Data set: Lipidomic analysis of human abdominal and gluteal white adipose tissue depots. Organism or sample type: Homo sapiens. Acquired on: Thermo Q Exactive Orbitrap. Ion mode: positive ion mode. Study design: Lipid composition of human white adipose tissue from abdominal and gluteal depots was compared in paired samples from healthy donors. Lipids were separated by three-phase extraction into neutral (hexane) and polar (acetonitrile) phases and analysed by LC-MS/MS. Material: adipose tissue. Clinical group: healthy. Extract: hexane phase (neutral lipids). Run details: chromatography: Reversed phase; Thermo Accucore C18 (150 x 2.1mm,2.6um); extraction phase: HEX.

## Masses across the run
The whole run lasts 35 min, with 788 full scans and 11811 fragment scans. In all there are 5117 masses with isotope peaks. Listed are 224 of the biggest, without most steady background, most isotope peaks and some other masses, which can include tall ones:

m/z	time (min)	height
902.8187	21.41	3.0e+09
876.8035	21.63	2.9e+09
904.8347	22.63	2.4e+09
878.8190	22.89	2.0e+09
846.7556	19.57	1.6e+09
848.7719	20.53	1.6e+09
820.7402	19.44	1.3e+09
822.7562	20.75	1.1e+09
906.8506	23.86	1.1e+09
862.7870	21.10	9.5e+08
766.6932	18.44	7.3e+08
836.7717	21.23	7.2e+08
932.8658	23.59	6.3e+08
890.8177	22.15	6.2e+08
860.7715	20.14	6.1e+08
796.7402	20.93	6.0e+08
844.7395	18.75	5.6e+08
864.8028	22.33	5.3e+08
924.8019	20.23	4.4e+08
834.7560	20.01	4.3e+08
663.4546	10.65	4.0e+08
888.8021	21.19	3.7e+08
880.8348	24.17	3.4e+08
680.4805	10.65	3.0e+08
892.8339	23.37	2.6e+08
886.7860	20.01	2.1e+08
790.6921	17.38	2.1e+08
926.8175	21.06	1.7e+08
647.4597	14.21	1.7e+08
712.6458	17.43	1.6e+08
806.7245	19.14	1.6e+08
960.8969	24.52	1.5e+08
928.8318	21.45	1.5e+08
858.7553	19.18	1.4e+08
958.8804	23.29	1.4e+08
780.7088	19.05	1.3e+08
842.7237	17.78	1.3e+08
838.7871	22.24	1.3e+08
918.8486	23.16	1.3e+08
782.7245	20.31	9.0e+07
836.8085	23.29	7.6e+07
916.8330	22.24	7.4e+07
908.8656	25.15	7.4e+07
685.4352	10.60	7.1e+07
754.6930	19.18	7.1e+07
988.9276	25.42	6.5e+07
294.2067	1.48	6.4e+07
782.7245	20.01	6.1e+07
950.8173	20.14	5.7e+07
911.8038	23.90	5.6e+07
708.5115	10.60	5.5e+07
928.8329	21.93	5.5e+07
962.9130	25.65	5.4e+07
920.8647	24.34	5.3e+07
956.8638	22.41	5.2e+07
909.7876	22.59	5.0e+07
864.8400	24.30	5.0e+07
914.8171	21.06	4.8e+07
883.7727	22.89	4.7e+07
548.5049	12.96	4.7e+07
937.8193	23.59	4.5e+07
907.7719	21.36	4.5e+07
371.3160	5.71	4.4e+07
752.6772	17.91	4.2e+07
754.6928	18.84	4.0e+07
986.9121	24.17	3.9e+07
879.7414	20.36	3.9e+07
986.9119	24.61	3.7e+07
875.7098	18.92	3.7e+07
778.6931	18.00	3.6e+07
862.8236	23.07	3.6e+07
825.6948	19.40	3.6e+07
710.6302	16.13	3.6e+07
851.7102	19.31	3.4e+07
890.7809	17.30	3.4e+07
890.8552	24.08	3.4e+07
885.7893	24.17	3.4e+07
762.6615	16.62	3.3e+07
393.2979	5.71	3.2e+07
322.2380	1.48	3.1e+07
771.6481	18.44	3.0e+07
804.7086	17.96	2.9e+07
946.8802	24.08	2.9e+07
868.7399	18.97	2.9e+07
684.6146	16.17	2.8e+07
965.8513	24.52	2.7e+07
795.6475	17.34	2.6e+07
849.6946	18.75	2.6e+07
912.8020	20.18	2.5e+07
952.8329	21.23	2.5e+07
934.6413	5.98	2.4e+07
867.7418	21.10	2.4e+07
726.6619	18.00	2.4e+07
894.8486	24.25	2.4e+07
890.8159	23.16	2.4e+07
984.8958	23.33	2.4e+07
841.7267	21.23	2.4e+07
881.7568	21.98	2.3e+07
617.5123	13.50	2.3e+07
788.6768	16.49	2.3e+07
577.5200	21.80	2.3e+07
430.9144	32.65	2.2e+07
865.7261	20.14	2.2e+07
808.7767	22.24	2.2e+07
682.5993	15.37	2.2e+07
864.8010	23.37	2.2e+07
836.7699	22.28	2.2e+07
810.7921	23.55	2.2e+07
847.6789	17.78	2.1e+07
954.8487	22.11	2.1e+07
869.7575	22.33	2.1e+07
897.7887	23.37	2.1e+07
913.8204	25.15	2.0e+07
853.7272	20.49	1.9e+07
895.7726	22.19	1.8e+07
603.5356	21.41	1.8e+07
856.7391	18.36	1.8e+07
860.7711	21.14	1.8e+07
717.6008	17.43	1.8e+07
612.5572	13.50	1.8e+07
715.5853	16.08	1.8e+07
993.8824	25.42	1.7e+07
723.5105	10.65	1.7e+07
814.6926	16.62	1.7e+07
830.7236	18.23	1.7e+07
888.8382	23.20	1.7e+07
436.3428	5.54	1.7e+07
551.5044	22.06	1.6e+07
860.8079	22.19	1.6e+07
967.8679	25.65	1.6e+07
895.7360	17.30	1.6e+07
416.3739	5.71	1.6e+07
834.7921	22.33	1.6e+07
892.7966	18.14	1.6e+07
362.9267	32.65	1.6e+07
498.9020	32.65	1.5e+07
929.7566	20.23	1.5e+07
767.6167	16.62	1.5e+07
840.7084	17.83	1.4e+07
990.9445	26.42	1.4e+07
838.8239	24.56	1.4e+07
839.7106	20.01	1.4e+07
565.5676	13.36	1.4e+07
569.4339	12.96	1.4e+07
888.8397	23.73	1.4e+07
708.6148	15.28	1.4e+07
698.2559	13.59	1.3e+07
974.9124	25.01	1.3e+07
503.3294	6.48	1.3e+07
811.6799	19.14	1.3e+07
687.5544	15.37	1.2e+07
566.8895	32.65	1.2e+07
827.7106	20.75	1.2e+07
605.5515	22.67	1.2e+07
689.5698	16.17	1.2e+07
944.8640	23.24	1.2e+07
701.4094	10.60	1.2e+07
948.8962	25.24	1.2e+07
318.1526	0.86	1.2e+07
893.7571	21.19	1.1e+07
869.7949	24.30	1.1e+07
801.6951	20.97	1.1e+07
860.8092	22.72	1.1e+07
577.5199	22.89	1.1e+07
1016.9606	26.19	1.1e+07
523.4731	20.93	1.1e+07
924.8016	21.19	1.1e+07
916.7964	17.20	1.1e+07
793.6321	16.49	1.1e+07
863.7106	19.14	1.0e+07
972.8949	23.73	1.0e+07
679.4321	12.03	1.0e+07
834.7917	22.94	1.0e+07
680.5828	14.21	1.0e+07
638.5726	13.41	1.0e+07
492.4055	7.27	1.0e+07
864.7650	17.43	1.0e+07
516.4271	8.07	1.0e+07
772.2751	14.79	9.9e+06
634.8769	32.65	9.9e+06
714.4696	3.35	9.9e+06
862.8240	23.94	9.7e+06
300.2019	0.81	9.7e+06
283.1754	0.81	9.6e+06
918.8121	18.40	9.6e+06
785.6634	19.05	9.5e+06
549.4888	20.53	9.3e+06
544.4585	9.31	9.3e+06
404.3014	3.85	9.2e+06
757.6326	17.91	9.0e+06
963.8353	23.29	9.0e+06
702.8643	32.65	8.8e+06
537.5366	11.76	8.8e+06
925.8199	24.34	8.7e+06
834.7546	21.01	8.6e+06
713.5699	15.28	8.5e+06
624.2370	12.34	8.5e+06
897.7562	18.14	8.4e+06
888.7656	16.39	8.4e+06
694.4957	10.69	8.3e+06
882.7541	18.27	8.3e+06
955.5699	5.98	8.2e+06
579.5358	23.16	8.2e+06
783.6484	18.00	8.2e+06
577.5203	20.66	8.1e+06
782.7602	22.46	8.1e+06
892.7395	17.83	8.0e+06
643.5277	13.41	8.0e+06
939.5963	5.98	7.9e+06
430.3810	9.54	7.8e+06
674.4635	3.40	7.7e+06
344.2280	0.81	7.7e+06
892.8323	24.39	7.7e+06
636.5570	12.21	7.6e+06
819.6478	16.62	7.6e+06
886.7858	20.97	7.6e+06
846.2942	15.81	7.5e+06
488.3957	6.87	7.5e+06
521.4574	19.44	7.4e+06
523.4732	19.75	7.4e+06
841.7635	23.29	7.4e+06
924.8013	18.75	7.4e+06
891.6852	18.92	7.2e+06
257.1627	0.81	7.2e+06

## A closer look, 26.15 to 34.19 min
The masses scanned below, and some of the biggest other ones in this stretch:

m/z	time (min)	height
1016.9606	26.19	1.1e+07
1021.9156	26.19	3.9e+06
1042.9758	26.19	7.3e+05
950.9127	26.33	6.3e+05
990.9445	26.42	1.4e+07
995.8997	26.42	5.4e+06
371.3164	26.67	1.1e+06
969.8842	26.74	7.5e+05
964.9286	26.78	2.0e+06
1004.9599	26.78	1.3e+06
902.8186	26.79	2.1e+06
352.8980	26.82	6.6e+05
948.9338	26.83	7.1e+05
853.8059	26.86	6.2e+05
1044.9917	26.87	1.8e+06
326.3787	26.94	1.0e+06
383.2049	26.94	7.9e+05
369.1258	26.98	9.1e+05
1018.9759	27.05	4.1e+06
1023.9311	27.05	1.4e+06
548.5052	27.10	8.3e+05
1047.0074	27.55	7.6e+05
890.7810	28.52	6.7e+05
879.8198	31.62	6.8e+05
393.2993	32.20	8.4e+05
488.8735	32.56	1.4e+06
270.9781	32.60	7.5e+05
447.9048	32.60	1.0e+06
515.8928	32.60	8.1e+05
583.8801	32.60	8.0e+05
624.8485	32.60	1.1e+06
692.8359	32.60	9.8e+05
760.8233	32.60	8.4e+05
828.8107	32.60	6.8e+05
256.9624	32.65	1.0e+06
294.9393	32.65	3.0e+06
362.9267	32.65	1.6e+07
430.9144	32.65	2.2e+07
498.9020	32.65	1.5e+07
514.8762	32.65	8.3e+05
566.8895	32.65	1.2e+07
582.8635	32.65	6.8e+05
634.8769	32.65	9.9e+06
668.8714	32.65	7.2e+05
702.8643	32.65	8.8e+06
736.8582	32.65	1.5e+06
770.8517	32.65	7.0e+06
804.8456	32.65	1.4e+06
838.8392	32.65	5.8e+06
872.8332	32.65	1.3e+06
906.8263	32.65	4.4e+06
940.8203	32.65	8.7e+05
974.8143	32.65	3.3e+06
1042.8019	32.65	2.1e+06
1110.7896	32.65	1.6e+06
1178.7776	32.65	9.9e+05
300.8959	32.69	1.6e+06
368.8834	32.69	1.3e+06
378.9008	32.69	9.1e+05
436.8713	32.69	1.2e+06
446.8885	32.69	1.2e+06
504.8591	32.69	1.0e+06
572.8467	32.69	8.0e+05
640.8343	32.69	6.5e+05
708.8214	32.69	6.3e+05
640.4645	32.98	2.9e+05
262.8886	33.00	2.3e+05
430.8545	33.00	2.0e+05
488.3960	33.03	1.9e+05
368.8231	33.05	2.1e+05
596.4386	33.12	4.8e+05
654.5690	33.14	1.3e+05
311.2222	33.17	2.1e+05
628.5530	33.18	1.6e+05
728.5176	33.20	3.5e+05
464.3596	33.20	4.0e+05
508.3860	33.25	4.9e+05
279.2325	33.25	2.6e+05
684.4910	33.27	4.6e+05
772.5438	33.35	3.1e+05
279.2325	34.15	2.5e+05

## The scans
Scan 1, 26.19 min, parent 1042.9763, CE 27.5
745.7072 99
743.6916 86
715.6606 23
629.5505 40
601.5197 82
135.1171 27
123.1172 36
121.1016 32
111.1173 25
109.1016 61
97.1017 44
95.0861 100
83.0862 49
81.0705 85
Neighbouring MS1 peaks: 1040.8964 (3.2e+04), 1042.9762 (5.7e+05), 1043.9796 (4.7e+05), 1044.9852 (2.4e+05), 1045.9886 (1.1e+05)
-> C67H128NO6+; most likely C67H124O6 as [M+NH4]+. No structure assigned. Confidence 0.95. Likely class: Glycerolipids.
Assigned peaks:
m/z 111.1173 C8H15+
m/z 109.1016 C8H13+
m/z 97.1017 C7H13+
m/z 95.0861 C7H11+
m/z 83.0862 C6H11+
m/z 81.0705 C6H9+

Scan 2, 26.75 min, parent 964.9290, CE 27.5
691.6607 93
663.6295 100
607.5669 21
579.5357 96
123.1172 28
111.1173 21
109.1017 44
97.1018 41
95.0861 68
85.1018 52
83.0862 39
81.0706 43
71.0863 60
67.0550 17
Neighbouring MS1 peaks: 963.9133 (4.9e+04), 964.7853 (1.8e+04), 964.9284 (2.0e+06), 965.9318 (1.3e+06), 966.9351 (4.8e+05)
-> triacylglycerol; TG 58:0; C61H118O6; [M+NH4]+. Only the total of carbons and double bonds is known.
Assigned peaks:
m/z 663.6295 C43H83O4+
m/z 607.5669 C39H75O4+
m/z 579.5357 C37H71O4+
m/z 111.1173 C8H15+
m/z 109.1017 C8H13+
m/z 97.1018 C7H13+
m/z 95.0861 C7H11+
m/z 85.1018 C6H13+
m/z 83.0862 C6H11+
m/z 81.0706 C6H9+
m/z 71.0863 C5H11+
m/z 67.0550 C5H7+

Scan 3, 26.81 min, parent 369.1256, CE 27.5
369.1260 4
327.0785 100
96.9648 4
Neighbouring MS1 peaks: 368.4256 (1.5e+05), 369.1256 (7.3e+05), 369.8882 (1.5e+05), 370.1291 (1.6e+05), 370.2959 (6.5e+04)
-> Tentatively 2-Isopropylphenyl diphenyl phosphate, CC(C)c1ccccc1OP(=O)(Oc1ccccc1)Oc1ccccc1 (C21H21O4P, [M+H]+). Confidence 0.57. Likely class: Organic phosphoric acids and derivatives.
Ranked candidates for C21H21O4P [M+H]+:
2-Isopropylphenyl diphenyl phosphate, CC(C)c1ccccc1OP(=O)(Oc1ccccc1)Oc1ccccc1: 0.57
diphenyl (4-propan-2-ylphenyl) phosphate, CC(C)c1ccc(OP(=O)(Oc2ccccc2)Oc2ccccc2)cc1: 0.16
other: 0.27
Assigned peaks:
m/z 369.1260 C21H22O4P+ (precursor)
m/z 327.0785 C18H16O4P+

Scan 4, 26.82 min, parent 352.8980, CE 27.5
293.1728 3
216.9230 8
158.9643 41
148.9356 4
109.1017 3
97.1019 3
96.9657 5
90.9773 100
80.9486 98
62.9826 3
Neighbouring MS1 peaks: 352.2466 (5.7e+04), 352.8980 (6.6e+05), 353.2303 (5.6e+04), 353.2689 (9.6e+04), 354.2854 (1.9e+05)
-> Reads as inorganic or metal-containing ion. Confidence 0.80.

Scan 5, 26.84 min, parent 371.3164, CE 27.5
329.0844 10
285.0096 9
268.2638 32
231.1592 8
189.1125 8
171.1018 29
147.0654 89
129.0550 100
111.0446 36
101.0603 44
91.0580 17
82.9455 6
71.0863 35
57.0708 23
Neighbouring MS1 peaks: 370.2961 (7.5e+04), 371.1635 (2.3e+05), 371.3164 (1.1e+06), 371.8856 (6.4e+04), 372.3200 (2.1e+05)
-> Likely Di(2-ethylhexyl) adipate, CCCCC(CC)COC(=O)CCCCC(=O)OCC(CC)CCCC or a close isomer (C22H42O4, [M+H]+). Confidence 0.86. Likely class: Fatty Acyls.
Ranked candidates for C22H42O4 [M+H]+:
Di(2-ethylhexyl) adipate, CCCCC(CC)COC(=O)CCCCC(=O)OCC(CC)CCCC: 0.50
other: 0.50
Assigned peaks:
m/z 189.1125 C9H17O4+
m/z 171.1018 C9H15O3+
m/z 147.0654 C6H11O4+
m/z 129.0550 C6H9O3+
m/z 111.0446 C6H7O2+
m/z 101.0603 C5H9O2+
m/z 71.0863 C5H11+
m/z 57.0708 C4H9+

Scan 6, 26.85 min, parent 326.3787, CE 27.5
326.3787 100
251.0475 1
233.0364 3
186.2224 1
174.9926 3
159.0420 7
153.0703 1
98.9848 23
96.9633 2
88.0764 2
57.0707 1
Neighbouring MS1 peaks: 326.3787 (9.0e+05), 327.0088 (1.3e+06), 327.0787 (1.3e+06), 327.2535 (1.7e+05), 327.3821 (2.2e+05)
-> Best ion formula, uncertain: C22H48N+.

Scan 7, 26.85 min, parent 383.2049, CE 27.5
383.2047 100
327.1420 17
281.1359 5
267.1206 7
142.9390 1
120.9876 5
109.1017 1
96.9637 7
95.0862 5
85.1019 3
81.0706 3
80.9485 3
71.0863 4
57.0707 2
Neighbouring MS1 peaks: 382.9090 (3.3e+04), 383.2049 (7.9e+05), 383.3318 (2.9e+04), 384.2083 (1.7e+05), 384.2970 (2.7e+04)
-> [M+Na]+ of C18H32O7, probably Tributyl citrate, CCCCOC(=O)CC(O)(CC(=O)OCCCC)C(=O)OCCCC. Confidence 0.87. Likely class: Carboxylic acids and derivatives.
Ranked candidates for C18H32O7 [M+Na]+:
Tributyl citrate, CCCCOC(=O)CC(O)(CC(=O)OCCCC)C(=O)OCCCC: 0.87
tris(2-methylpropyl) 2-hydroxypropane-1,2,3-tricarboxylate, CC(C)COC(=O)CC(O)(CC(=O)OCC(C)C)C(=O)OCC(C)C: 0.04
other: 0.09
Assigned peaks:
m/z 383.2047 C18H32NaO7+ (precursor)
m/z 327.1420 C14H24NaO7+
m/z 109.1017 C8H13+
m/z 95.0862 C7H11+
m/z 85.1019 C6H13+
m/z 81.0706 C6H9+
m/z 71.0863 C5H11+
m/z 57.0707 C4H9+ (*CCCC)

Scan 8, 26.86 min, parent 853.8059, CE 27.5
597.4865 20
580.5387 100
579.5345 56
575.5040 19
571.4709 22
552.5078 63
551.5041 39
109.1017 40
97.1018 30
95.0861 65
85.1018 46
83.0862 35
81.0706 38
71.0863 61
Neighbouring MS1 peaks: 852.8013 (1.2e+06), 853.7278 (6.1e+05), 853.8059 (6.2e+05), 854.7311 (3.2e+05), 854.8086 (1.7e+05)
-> By mass alone: 109.1017 C8H13+, 97.1018 C7H13+, 95.0861 C7H11+, 85.1018 C6H13+, 83.0862 C6H11+, 81.0706 C6H9+, 71.0863 C5H11+. Formula: undetermined. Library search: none.

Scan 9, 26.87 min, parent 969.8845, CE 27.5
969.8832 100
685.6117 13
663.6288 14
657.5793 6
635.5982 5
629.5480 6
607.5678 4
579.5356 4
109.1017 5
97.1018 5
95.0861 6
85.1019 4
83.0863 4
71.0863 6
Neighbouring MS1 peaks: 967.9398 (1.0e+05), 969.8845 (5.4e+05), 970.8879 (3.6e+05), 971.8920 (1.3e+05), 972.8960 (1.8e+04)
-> Appears at about the same time as scan 2, and the two masses fit one molecule, C61H118O6, as [M+NH4]+ there and [M+Na]+ here. So this ion is probably C61H118NaO6+.
Assigned peaks:
m/z 969.8832 C61H118NaO6+ (precursor)
m/z 685.6117 C43H82NaO4+
m/z 663.6288 C41H84NaO4+
m/z 109.1017 C8H13+
m/z 97.1018 C7H13+
m/z 95.0861 C7H11+
m/z 85.1019 C6H13+
m/z 83.0863 C6H11+
m/z 71.0863 C5H11+

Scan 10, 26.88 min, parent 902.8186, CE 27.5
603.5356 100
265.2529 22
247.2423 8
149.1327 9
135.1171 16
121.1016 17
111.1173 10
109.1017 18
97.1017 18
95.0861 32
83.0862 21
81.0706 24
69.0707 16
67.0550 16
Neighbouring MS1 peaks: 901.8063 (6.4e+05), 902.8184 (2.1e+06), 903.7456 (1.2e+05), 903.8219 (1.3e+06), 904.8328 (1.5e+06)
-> Best ion formula, uncertain: C55H109NNaO6+. Another ion of the same compound would help confirm this. Confidence 0.76.
Assigned peaks:
m/z 603.5356 C37H72NaO4+
m/z 265.2529 C18H33O+
m/z 247.2423 C18H31+
m/z 149.1327 C11H17+
m/z 111.1173 C8H15+
m/z 109.1017 C8H13+
m/z 97.1017 C7H13+
m/z 95.0861 C7H11+
m/z 83.0862 C6H11+
m/z 81.0706 C6H9+
m/z 69.0707 C5H9+
m/z 67.0550 C5H7+

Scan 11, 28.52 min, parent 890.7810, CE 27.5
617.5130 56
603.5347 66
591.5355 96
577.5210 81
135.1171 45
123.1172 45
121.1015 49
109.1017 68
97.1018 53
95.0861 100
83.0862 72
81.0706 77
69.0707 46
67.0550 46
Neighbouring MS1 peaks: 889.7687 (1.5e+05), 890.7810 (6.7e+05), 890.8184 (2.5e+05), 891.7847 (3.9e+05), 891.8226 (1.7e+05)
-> C55H104NO7+; most likely C55H100O7 as [M+NH4]+. No structure assigned. Confidence 0.93. Likely class: Glycerolipids.
Assigned peaks:
m/z 591.5355 C38H71O4+
m/z 577.5210 C37H69O4+
m/z 109.1017 C8H13+
m/z 97.1018 C7H13+
m/z 95.0861 C7H11+
m/z 83.0862 C6H11+
m/z 81.0706 C6H9+
m/z 69.0707 C5H9+
m/z 67.0550 C5H7+

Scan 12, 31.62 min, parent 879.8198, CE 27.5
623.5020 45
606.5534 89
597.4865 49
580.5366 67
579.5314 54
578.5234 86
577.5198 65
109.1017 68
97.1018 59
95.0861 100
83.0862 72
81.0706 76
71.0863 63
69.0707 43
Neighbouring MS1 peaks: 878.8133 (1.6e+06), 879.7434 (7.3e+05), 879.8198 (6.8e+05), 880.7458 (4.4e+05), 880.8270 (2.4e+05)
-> By mass alone: 109.1017 C8H13+, 97.1018 C7H13+, 95.0861 C7H11+, 83.0862 C6H11+, 81.0706 C6H9+, 71.0863 C5H11+, 69.0707 C5H9+. Formula: undetermined. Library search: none. The spectrum may be mixed.

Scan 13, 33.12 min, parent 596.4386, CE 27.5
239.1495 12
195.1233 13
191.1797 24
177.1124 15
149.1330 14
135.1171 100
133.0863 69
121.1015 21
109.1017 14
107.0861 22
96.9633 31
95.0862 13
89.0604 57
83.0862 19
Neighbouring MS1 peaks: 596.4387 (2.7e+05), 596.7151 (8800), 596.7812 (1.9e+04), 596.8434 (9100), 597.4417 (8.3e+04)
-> Best ion formula, uncertain: C30H62NO10+. Confidence 0.52.
Assigned peaks:
m/z 239.1495 C10H23O6+
m/z 195.1233 C8H19O5+
m/z 191.1797 C14H23+
m/z 177.1124 C8H17O4+
m/z 149.1330 C11H17+
m/z 133.0863 C6H13O3+
m/z 109.1017 C8H13+
m/z 107.0861 C8H11+
m/z 95.0862 C7H11+
m/z 89.0604 C4H9O2+
m/z 83.0862 C6H11+

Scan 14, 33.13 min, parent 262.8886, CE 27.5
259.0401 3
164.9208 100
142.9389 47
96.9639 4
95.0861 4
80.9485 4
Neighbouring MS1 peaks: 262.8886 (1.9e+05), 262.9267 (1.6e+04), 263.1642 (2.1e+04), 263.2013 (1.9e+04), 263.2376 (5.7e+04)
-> Reads as inorganic or metal-containing ion. Confidence 0.80.

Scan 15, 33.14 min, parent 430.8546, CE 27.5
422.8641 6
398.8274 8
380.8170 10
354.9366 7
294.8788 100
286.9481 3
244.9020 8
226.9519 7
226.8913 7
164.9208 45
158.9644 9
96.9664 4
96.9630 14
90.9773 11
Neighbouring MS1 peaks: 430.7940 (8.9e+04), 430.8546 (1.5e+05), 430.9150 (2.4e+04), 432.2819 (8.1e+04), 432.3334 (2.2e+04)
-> Reads as inorganic or metal-containing ion. Confidence 0.80.

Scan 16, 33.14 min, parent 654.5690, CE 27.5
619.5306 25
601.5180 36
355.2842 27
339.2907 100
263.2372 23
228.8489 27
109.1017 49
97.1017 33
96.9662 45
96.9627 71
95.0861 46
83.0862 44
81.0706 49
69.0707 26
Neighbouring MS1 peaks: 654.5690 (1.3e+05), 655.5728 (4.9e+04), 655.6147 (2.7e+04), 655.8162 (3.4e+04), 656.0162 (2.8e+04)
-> Best ion formula, uncertain: C39H76NO6+.
Assigned peaks:
m/z 619.5306 C39H71O5+
m/z 339.2907 C21H39O3+
m/z 109.1017 C8H13+
m/z 97.1017 C7H13+
m/z 95.0861 C7H11+
m/z 83.0862 C6H11+
m/z 81.0706 C6H9+
m/z 69.0707 C5H9+

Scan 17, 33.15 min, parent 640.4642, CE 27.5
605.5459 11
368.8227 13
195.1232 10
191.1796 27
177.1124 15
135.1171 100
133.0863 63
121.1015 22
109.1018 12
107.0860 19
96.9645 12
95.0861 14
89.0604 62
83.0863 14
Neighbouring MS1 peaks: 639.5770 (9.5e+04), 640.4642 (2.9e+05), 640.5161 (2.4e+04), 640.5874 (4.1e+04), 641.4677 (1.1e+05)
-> Best ion formula, uncertain: C32H66NO11+. This spectrum alone may not be enough to confirm it. Confidence 0.79.
Assigned peaks:
m/z 195.1232 C8H19O5+
m/z 191.1796 C14H23+
m/z 177.1124 C8H17O4+
m/z 133.0863 C6H13O3+
m/z 109.1018 C8H13+
m/z 107.0860 C8H11+
m/z 95.0861 C7H11+
m/z 89.0604 C4H9O2+
m/z 83.0863 C6H11+

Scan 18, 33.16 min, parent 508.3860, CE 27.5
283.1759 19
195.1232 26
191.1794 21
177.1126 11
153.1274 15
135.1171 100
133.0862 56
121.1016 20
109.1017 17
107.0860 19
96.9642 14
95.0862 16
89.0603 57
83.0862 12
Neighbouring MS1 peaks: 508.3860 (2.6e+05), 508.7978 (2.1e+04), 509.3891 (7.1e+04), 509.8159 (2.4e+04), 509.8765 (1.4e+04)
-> C26H54NO8+; most likely C26H50O8 as [M+NH4]+. No structure assigned. Confidence 0.76.
Assigned peaks:
m/z 283.1759 C12H27O7+
m/z 195.1232 C8H19O5+
m/z 191.1794 C14H23+
m/z 177.1126 C8H17O4+
m/z 153.1274 C10H17O+
m/z 133.0862 C6H13O3+
m/z 109.1017 C8H13+
m/z 107.0860 C8H11+
m/z 95.0862 C7H11+
m/z 89.0603 C4H9O2+
m/z 83.0862 C6H11+

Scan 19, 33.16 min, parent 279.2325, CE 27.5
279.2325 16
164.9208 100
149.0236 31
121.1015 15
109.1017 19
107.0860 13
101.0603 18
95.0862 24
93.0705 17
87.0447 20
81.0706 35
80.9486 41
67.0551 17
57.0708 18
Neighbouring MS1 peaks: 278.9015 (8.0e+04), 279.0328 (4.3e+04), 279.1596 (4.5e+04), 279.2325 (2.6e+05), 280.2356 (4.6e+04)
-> Best ion formula, uncertain: C18H31O2+. Confidence 0.76. The spectrum may be mixed.
Assigned peaks:
m/z 279.2325 C18H31O2+ (precursor)
m/z 109.1017 C8H13+
m/z 107.0860 C8H11+
m/z 101.0603 C5H9O2+
m/z 95.0862 C7H11+
m/z 93.0705 C7H9+
m/z 87.0447 C4H7O2+
m/z 81.0706 C6H9+
m/z 67.0551 C5H7+
m/z 57.0708 C4H9+

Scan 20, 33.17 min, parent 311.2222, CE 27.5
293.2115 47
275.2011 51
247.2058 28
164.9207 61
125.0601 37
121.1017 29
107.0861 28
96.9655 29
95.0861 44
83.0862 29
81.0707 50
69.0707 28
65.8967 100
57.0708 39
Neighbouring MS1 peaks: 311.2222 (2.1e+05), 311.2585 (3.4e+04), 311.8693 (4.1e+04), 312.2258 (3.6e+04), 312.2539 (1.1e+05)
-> The ion is C18H31O4+. Confidence 1.00.
Assigned peaks:
m/z 293.2115 C18H29O3+
m/z 275.2011 C18H27O2+
m/z 125.0601 C7H9O2+
m/z 107.0861 C8H11+
m/z 95.0861 C7H11+
m/z 83.0862 C6H11+
m/z 81.0707 C6H9+
m/z 69.0707 C5H9+
m/z 57.0708 C4H9+

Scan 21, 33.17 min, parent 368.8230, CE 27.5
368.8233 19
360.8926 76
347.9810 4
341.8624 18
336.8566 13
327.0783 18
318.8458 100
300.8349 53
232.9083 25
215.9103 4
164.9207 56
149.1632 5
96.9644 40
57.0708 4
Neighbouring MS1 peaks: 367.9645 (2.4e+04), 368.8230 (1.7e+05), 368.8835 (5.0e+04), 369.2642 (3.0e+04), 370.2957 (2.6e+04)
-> Reads as inorganic or metal-containing ion. Confidence 0.80.

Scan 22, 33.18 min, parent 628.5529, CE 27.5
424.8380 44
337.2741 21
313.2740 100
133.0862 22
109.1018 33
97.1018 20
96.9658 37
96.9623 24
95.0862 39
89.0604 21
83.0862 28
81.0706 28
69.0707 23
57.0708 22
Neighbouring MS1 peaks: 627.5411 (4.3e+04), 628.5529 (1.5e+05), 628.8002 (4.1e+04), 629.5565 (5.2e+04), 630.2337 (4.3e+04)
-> The ion is C37H74NO6+. Confidence 0.95. Likely class: Glycerolipids.
Assigned peaks:
m/z 109.1018 C8H13+
m/z 97.1018 C7H13+
m/z 95.0862 C7H11+
m/z 83.0862 C6H11+
m/z 81.0706 C6H9+
m/z 69.0707 C5H9+
m/z 57.0708 C4H9+

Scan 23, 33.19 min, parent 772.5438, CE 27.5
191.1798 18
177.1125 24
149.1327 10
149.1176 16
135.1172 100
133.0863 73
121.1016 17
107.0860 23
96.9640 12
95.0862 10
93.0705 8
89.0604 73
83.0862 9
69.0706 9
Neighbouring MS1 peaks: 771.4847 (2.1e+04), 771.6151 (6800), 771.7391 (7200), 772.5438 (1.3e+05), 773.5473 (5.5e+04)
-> Best ion formula, uncertain: C38H78NO14+. This spectrum alone may not be enough to confirm it. Confidence 0.78.
Assigned peaks:
m/z 191.1798 C14H23+
m/z 177.1125 C8H17O4+
m/z 149.1327 C11H17+
m/z 149.1176 C7H17O3+
m/z 133.0863 C6H13O3+
m/z 107.0860 C8H11+
m/z 95.0862 C7H11+
m/z 93.0705 C7H9+
m/z 89.0604 C4H9O2+
m/z 83.0862 C6H11+
m/z 69.0706 C5H9+

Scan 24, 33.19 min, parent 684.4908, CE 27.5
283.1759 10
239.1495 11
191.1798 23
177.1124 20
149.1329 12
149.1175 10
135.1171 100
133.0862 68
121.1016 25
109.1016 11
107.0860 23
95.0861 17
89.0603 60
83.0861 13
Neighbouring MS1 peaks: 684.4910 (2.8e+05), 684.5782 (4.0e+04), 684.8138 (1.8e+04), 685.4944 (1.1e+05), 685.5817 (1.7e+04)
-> Best ion formula, uncertain: C34H70NO12+. Confidence 0.70.
Ranked candidates for C34H66O12 [M+NH4]+:
CC(C)CC(C)(C#CC(C)(CC(C)C)OCCOCCOCCOCCOCCO)OCCOCCOCCOCCOCCO: 0.21
other: 0.79
Assigned peaks:
m/z 283.1759 C12H27O7+
m/z 239.1495 C10H23O6+
m/z 191.1798 C14H23+
m/z 177.1124 C8H17O4+
m/z 149.1329 C11H17+
m/z 149.1175 C7H17O3+
m/z 133.0862 C6H13O3+
m/z 109.1016 C8H13+
m/z 107.0860 C8H11+
m/z 95.0861 C7H11+
m/z 89.0603 C4H9O2+
m/z 83.0861 C6H11+

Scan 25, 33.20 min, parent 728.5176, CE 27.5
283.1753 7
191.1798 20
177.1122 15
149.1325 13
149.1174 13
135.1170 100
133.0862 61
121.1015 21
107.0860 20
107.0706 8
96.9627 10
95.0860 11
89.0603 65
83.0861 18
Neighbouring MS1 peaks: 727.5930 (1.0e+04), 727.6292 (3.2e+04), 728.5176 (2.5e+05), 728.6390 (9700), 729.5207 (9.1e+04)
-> Best ion formula, uncertain: C36H74NO13+. This spectrum alone may not be enough to confirm it. Confidence 0.81.
Ranked candidates for C36H70O13 [M+NH4]+:
CCCCCCCCCC(=O)OCCOCCOCCOCCOCCOCCOCCOCCOCCOCCOC(=O)CCCCC: 0.12
CCCCC(CC)C(=O)OCCOCCOCCOCCOCCOCCOCCOCCOCCOCCOC(=O)C(CC)CCCC: 0.08
CCCCCCCC(=O)OCCOCCOCCOCCOCCOCCOCCOCCOCCOCCOC(=O)C(CC)CCCC: 0.04
other: 0.76
Assigned peaks:
m/z 191.1798 C14H23+
m/z 177.1122 C8H17O4+
m/z 149.1325 C11H17+
m/z 149.1174 C7H17O3+
m/z 133.0862 C6H13O3+
m/z 107.0860 C8H11+
m/z 107.0706 C4H11O3+
m/z 95.0860 C7H11+
m/z 89.0603 C4H9O2+
m/z 83.0861 C6H11+

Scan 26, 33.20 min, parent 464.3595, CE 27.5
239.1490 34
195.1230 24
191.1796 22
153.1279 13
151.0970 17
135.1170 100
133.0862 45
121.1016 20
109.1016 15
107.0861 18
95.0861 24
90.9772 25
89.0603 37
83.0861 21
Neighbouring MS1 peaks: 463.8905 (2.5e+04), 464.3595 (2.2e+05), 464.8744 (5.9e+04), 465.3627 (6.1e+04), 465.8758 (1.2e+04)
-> Formula candidates: C24H50NO7+ 0.69. Top candidate: [M+NH4]+ of C24H46O7. Under C24H50NO7+: assigned product ions: 195.1230 C8H19O5+, 191.1796 C14H23+, 153.1279 C10H17O+, 151.0970 C6H15O4+, 109.1016 C8H13+, 107.0861 C8H11+, 95.0861 C7H11+, 83.0861 C6H11+. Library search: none.

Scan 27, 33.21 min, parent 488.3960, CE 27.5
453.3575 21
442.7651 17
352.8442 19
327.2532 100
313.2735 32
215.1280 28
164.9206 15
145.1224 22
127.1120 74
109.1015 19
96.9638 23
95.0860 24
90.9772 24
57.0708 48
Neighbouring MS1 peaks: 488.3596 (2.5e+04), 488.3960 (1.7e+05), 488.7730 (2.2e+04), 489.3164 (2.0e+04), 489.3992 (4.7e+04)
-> The ion is C27H54NO6+.

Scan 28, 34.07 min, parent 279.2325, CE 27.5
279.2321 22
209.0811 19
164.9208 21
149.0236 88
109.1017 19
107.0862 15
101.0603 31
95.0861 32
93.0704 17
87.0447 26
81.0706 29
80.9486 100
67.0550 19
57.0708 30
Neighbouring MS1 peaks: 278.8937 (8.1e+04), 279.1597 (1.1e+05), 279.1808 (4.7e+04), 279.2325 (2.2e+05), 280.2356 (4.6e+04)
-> The ion is C18H31O2+. A better scan would help confirm this. Confidence 0.97. The spectrum may be mixed.
Assigned peaks:
m/z 279.2321 C18H31O2+ (precursor)
m/z 109.1017 C8H13+
m/z 107.0862 C8H11+
m/z 101.0603 C5H9O2+
m/z 95.0861 C7H11+
m/z 93.0704 C7H9+
m/z 87.0447 C4H7O2+
m/z 81.0706 C6H9+
m/z 67.0550 C5H7+
m/z 57.0708 C4H9+

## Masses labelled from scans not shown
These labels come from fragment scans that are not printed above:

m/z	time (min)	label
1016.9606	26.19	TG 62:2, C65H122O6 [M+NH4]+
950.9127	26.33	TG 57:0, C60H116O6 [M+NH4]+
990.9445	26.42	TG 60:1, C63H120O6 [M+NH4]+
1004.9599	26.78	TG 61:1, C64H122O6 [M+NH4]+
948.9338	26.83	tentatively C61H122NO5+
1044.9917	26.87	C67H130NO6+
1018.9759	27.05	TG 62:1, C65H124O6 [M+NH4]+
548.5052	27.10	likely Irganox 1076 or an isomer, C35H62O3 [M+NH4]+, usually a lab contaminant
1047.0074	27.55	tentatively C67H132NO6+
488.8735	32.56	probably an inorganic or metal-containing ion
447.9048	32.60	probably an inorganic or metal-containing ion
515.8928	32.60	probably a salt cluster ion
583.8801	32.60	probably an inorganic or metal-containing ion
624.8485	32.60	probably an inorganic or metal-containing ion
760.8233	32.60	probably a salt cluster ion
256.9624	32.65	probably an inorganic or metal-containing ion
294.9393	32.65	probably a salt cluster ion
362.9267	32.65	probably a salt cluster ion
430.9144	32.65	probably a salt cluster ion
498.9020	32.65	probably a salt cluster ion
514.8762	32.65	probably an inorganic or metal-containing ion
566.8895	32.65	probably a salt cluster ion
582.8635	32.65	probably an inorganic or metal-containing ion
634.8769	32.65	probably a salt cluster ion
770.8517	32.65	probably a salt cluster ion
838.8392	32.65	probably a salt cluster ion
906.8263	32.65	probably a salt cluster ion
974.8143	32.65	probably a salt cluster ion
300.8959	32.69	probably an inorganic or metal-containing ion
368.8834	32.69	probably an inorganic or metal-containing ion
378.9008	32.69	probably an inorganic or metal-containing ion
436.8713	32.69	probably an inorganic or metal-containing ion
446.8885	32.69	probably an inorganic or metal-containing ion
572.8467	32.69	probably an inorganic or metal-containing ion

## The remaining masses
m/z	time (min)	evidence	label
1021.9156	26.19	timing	probably [M+Na]+ of the molecule that gives 1016.9606 (TG 62:2)
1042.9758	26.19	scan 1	probably C67H124O6 [M+NH4]+
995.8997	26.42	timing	probably [M+Na]+ of the molecule that gives 990.9445 (TG 60:1)
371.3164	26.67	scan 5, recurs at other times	likely Di(2-ethylhexyl) adipate or an isomer, C22H42O4 [M+H]+, usually a lab contaminant (perhaps background, or a peak's tail)
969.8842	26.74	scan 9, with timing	probably [M+Na]+ of the molecule that gives 964.9286 (TG 58:0)
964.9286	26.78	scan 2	TG 58:0, C61H118O6 [M+NH4]+
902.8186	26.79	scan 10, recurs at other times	tentatively C55H109NNaO6+ (perhaps background, or a peak's tail)
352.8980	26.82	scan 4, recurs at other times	probably an inorganic or metal-containing ion (perhaps background, or a peak's tail)
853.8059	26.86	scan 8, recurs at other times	not assigned (perhaps background, or a peak's tail)
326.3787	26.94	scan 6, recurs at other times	tentatively C22H48N+ (perhaps background, or a peak's tail)
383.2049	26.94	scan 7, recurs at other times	likely Tributyl citrate, C18H32O7 [M+Na]+, usually a lab contaminant (perhaps background, or a peak's tail)
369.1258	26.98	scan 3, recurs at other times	tentatively 2-Isopropylphenyl diphenyl phosphate, C21H21O4P [M+H]+, usually a lab contaminant (perhaps background, or a peak's tail)
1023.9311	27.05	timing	probably [M+Na]+ of the molecule that gives 1018.9759 (TG 62:1)
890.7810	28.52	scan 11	probably C55H100O7 [M+NH4]+
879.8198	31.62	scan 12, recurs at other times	not assigned (perhaps background, or a peak's tail)
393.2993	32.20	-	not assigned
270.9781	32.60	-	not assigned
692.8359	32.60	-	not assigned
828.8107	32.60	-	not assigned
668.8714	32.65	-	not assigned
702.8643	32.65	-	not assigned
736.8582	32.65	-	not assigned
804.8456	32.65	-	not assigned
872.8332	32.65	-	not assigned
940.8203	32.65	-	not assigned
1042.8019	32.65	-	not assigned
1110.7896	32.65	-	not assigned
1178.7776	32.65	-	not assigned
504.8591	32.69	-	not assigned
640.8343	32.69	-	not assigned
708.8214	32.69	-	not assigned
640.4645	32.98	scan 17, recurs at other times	tentatively C32H66NO11+ (perhaps background, or a peak's tail)
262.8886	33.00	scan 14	probably an inorganic or metal-containing ion
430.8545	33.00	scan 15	probably an inorganic or metal-containing ion
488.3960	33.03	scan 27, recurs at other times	probably C27H54NO6+ (perhaps background, or a peak's tail)
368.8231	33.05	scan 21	probably an inorganic or metal-containing ion
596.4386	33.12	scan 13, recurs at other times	tentatively C30H62NO10+ (perhaps background, or a peak's tail)
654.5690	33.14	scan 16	tentatively C39H76NO6+
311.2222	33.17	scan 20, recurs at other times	C18H31O4+ (perhaps background, or a peak's tail)
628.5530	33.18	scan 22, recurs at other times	C37H74NO6+ (perhaps background, or a peak's tail)
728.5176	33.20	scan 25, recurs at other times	tentatively C36H74NO13+ (perhaps background, or a peak's tail)
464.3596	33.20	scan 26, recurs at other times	not assigned (perhaps background, or a peak's tail)
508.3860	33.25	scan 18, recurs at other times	probably C26H50O8 [M+NH4]+ (perhaps background, or a peak's tail)
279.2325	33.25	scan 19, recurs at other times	tentatively C18H31O2+ (the spectrum may be mixed) (perhaps background, or a peak's tail)
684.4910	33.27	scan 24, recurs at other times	tentatively C34H70NO12+ (perhaps background, or a peak's tail)
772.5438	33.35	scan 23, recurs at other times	tentatively C38H78NO14+ (perhaps background, or a peak's tail)
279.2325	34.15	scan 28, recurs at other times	probably C18H31O2+ (the spectrum may be mixed) (perhaps background, or a peak's tail)

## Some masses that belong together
- At 26.19 min, 2 masses probably come from one molecule, TG 62:2 (C65H122O6): 1016.9606 [M+NH4]+ and 1021.9156 [M+Na]+.
- At 26.42 min, 2 masses probably come from one molecule, TG 60:1 (C63H120O6): 990.9445 [M+NH4]+ and 995.8997 [M+Na]+.
- At 26.78 min, 2 masses probably come from one molecule, TG 58:0 (C61H118O6): 964.9286 [M+NH4]+ and 969.8842 [M+Na]+.
- At 27.05 min, 2 masses probably come from one molecule, TG 62:1 (C65H124O6): 1018.9759 [M+NH4]+ and 1023.9311 [M+Na]+.